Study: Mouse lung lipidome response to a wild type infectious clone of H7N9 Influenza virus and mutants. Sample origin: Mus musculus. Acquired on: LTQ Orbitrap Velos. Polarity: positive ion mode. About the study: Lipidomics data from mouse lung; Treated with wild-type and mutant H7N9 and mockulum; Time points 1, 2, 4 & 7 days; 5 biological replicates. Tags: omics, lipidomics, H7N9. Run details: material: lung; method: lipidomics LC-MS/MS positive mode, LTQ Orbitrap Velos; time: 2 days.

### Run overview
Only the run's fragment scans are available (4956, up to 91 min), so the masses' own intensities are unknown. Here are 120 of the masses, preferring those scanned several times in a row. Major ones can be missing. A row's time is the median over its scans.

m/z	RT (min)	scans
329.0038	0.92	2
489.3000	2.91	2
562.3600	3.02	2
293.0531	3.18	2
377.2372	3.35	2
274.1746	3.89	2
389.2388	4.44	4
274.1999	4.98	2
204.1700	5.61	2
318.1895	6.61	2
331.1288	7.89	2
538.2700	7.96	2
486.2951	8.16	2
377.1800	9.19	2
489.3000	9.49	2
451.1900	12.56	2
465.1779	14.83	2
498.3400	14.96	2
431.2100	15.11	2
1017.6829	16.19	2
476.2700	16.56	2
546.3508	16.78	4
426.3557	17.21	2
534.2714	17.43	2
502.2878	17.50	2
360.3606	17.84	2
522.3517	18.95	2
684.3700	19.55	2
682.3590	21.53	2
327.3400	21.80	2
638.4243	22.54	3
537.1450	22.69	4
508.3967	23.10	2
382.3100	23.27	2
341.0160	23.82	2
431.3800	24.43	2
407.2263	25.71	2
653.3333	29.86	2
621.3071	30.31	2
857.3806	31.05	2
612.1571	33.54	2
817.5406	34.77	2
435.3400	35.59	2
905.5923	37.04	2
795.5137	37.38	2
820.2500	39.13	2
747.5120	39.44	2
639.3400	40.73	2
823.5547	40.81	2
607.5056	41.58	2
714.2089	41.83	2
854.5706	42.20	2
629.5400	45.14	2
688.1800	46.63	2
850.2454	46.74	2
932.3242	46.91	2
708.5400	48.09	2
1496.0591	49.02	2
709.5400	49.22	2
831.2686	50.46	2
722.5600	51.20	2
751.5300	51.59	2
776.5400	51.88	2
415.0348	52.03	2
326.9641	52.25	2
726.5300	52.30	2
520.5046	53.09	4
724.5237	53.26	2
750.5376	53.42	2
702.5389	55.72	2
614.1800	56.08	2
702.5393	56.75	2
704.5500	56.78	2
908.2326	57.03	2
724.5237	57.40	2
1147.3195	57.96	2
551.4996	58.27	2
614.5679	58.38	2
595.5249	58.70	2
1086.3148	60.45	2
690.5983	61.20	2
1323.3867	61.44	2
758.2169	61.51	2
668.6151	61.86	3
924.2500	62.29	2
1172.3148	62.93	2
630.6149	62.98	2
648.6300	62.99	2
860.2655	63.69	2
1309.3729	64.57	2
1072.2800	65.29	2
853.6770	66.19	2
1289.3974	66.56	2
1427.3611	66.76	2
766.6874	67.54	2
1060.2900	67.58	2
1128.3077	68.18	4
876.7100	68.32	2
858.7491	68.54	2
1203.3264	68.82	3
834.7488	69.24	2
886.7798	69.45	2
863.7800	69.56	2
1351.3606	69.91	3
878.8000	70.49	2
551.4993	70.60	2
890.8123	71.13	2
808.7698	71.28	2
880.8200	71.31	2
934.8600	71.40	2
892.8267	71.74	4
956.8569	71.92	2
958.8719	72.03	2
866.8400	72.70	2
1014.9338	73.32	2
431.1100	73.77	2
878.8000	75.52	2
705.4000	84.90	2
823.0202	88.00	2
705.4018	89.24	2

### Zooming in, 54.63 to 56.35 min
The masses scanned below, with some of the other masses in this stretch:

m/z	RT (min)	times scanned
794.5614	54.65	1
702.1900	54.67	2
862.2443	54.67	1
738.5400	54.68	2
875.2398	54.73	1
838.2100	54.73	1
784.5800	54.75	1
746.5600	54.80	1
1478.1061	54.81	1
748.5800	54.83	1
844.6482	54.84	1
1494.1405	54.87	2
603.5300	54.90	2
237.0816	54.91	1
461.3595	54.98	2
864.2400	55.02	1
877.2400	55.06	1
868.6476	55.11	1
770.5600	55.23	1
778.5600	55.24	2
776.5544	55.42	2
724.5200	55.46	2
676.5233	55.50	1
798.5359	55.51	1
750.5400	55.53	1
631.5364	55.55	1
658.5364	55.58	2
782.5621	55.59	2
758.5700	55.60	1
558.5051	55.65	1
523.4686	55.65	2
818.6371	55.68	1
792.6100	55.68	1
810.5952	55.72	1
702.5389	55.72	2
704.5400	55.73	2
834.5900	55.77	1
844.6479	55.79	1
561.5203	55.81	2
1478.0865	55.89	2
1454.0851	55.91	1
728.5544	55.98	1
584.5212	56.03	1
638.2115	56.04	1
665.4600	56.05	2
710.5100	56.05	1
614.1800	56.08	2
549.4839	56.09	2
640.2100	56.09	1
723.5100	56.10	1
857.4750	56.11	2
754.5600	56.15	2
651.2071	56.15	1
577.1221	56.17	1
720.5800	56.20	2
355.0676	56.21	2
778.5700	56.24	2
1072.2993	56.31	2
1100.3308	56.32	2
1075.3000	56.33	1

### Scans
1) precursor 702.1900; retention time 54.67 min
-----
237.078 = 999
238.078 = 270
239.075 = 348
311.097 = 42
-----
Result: No formula scored well. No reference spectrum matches.

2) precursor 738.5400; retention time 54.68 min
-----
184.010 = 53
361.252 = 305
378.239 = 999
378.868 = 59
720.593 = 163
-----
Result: Likely formula C42H76NO7P ([M+H]+, ion C42H77NO7P+). Confidence 0.82. Class: Glycerophospholipids. A better scan would help confirm this.
Peaks: 361.252 C26H33O+

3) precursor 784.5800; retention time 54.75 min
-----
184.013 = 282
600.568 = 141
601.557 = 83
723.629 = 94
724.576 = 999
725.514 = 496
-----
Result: A weak lead: PC 36:3, C44H82NO8P, [M+H]+. A better scan would help confirm this. Confidence 0.70.
Peaks: 600.568 C40H74NO2+ | 724.576 C43H81O6P+•

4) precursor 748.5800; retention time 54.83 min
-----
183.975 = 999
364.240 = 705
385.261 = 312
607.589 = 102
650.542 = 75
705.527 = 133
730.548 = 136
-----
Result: Probably PC 33:0, C41H82NO8P, as [M+H]+. A better scan would help confirm this. Confidence 0.75.
Peaks: 385.261 C24H35NO3+• | 650.542 C36H77NO6P+ (C5H6O2 lost)

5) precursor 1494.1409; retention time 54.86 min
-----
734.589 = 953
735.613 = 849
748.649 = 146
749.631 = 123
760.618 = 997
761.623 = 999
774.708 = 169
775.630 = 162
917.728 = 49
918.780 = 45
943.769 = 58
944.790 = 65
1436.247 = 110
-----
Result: Best ion formula, uncertain: C80H164N2NaO16P2+. This ion alone may not settle the call. Some main peaks are unassigned, so the spectrum may be mixed.

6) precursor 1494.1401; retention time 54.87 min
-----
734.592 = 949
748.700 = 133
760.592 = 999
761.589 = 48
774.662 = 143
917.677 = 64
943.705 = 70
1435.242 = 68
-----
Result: Best ion formula, uncertain: C80H164N2NaO16P2+. This ion alone may not settle the call. Some main peaks are unassigned, so the spectrum may be mixed.

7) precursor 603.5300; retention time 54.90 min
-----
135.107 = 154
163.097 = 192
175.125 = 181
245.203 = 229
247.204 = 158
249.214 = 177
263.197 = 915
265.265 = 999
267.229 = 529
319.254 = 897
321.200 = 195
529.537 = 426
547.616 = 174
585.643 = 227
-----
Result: Ion formula C39H71O4+; adduct and structure open. A better scan would help confirm this.

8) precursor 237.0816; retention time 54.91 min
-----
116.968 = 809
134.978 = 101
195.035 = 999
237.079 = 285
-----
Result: Reads as inorganic or metal-containing ion. Confidence 0.93.

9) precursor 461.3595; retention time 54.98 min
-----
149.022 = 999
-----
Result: Best ion formula, uncertain: C29H49O4+. Confidence 0.61. Class: Benzene and substituted derivatives.
Possible structures for C29H48O4 [M+H]+ (probability): 0.16 1-O-decyl 2-O-undecyl benzene-1,2-dicarboxylate, CCCCCCCCCCCOC(=O)c1ccccc1C(=O)OCCCCCCCCCC | 0.05 1-O-decyl 2-O-(9-methyldecyl) benzene-1,2-dicarboxylate, CCCCCCCCCCOC(=O)c1ccccc1C(=O)OCCCCCCCCC(C)C | 0.04 CCCCCCCCCCCCCCOC(=O)c1ccccc1C(=O)OC(C)CCC(C)C | 0.03 2-O-(8-methylnonyl) 1-O-undecyl benzene-1,2-dicarboxylate, CCCCCCCCCCCOC(=O)c1ccccc1C(=O)OCCCCCCCC(C)C | 0.03 1-O-butyl 2-O-heptadecyl benzene-1,2-dicarboxylate, CCCCCCCCCCCCCCCCCOC(=O)c1ccccc1C(=O)OCCCC | 0.69 something else
Peaks: 149.022 C8H5O3+

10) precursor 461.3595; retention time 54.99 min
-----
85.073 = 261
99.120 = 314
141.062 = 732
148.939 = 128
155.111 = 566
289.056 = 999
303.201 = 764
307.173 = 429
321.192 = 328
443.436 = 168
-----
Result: Ion formula C29H49O4+; adduct and structure open. A better scan would help confirm this. Some main peaks are unassigned, so the spectrum may be mixed.

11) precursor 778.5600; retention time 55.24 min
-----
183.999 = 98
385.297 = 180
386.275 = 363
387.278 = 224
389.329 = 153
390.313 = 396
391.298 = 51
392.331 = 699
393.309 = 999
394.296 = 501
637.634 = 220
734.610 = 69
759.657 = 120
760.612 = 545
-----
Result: Best ion formula, uncertain: C45H79NO7P+. What was isolated is the M+2 isotope of that ion. Confidence 0.53.

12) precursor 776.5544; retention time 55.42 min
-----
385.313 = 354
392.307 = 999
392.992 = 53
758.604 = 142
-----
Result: Ion formula C45H79NO7P+; adduct and structure open. Confidence 0.98. Class: Glycerophospholipids. A better scan would help confirm this.

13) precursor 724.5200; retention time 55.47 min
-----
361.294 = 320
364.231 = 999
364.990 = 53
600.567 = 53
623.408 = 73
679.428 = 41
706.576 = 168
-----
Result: Best ion formula, uncertain: C41H75NO7P+. A better scan would help confirm this.

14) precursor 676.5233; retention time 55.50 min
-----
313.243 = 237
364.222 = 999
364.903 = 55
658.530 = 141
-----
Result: Likely formula C37H74NO7P ([M+H]+, ion C37H75NO7P+). Confidence 0.93. Class: Glycerophospholipids. A better scan would help confirm this.
Peaks: 364.222 C17H35NO5P+

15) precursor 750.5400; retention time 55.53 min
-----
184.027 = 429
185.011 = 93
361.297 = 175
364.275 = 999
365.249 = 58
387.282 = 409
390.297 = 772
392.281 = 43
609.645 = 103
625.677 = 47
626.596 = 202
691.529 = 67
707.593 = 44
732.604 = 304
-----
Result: Best ion formula, uncertain: C43H77NO7P+. Confidence 0.56.
Peaks: 184.027 C8H9O3P+• | 361.297 C23H39NO2+• | 390.297 C24H40NO3+

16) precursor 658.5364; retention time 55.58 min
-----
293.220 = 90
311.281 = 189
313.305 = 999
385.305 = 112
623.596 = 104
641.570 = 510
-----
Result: Ion formula C41H72NO5+; adduct and structure open. A better scan would help confirm this. Some main peaks are unassigned, so the spectrum may be mixed.

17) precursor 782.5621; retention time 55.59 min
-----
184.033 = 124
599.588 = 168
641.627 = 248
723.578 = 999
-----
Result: Ion formula C42H82NNaO8P+; adduct and structure open. A better scan would help confirm this.

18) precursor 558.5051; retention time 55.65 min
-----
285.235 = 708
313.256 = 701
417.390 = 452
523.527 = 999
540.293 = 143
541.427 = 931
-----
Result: Best ion formula, uncertain: C33H68NO5+. A better scan would help confirm this. Some main peaks are unassigned, so the spectrum may be mixed.

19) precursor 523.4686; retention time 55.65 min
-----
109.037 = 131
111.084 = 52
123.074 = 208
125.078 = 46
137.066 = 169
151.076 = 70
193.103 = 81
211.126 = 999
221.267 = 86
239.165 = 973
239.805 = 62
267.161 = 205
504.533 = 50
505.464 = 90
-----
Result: Ion formula C33H63O4+; adduct and structure open. A better scan would help confirm this.

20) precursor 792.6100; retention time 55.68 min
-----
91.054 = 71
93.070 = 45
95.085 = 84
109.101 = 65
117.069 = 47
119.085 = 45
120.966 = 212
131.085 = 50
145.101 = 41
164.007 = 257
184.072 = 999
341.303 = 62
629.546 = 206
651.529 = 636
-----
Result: Fragments with one fitting formula: 109.101 C8H13+, 95.085 C7H11+, 91.054 C7H7+. No formula scored well. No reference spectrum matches.

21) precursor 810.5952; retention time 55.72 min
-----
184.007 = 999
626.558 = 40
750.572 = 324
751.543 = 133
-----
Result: Best ion formula, uncertain: C46H85NO8P+.

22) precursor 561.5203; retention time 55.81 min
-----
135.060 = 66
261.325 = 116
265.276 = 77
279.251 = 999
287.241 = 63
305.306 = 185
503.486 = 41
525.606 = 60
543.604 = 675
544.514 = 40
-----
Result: Best ion formula, uncertain: C37H69O3+. A better scan would help confirm this. Some main peaks are unassigned, so the spectrum may be mixed.

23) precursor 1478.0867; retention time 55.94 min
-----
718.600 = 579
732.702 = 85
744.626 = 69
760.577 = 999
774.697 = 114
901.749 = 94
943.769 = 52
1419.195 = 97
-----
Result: Best ion formula, uncertain: C82H156N2NaO14P2+. This ion alone may not settle the call. Some main peaks are unassigned, so the spectrum may be mixed.

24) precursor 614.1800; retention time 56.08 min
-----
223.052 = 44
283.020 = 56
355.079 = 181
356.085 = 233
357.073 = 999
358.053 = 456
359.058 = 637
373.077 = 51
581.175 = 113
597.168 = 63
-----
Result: Ranked ion formulas (unconfirmed): C34H32NO8S+ 0.11. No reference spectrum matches.

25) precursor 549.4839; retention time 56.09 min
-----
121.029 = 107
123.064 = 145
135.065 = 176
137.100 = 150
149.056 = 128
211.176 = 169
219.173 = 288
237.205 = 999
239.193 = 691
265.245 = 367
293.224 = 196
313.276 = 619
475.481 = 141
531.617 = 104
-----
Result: Ion formula C35H65O4+; adduct and structure open. A better scan would help confirm this.

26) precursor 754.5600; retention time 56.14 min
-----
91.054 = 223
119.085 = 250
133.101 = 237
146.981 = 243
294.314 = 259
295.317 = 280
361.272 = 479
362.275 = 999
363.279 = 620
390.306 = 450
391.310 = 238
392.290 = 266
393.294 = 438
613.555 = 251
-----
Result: Fragments with one fitting formula: 133.101 C10H13+, 119.085 C9H11+, 91.054 C7H7+. No formula scored well. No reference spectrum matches.

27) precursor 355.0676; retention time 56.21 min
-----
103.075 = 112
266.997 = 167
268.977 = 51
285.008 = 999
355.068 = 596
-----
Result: Reads as siloxane background ion. Confidence 0.95.

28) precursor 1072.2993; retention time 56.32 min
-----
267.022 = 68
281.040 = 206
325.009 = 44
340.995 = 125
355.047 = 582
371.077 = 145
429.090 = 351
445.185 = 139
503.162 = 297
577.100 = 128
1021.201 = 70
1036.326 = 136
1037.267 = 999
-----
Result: Mass differences fit H2O + NH3 to 1037.267, HCl to 1036.326. No formula scored well. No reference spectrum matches.

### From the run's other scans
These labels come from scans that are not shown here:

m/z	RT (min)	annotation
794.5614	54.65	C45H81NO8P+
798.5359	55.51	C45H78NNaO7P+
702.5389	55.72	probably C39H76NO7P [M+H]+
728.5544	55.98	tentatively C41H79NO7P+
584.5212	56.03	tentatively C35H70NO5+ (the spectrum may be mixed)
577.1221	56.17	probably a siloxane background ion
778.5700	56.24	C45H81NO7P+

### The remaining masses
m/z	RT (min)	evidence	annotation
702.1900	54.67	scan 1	unlabelled
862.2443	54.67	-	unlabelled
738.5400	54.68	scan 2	probably C42H76NO7P [M+H]+
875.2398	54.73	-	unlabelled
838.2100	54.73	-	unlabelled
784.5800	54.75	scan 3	tentatively PC 36:3, C44H82NO8P [M+H]+
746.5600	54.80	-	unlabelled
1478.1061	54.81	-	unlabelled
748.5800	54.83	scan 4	likely PC 33:0, C41H82NO8P [M+H]+
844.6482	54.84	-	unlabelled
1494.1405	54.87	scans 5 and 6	tentatively C80H164N2NaO16P2+ (the spectrum may be mixed)
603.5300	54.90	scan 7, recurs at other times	probably C39H71O4+ (perhaps background, or a peak's tail)
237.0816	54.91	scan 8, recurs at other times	probably an inorganic or metal-containing ion (perhaps background, or a peak's tail)
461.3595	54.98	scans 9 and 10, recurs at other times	tentatively C29H49O4+ (perhaps background, or a peak's tail)
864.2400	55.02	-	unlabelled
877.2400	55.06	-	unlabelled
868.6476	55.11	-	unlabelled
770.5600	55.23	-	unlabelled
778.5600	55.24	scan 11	perhaps an isotope peak of C45H79NO7P+
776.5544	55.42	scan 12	probably C45H79NO7P+
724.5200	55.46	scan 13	tentatively C41H75NO7P+
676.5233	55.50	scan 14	probably C37H74NO7P [M+H]+
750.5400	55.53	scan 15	tentatively C43H77NO7P+
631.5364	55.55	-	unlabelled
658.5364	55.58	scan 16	probably C41H72NO5+ (the spectrum may be mixed)
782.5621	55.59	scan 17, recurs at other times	probably C42H82NNaO8P+ (perhaps background, or a peak's tail)
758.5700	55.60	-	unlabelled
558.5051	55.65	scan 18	tentatively C33H68NO5+ (the spectrum may be mixed)
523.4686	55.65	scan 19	probably C33H63O4+
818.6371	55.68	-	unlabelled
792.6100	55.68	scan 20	unlabelled
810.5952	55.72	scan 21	tentatively C46H85NO8P+
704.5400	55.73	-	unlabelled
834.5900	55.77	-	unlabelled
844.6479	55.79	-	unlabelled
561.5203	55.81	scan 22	tentatively C37H69O3+ (the spectrum may be mixed)
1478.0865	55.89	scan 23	tentatively C82H156N2NaO14P2+ (the spectrum may be mixed)
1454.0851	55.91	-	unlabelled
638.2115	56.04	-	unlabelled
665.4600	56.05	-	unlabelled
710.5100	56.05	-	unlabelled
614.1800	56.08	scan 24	unlabelled
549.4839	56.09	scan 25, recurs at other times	probably C35H65O4+ (perhaps background, or a peak's tail)
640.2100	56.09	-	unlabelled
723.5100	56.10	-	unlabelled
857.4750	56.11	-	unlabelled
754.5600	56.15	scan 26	unlabelled
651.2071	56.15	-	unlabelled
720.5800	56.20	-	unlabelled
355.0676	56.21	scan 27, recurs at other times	probably a siloxane background ion (perhaps background, or a peak's tail)
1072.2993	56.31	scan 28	unlabelled
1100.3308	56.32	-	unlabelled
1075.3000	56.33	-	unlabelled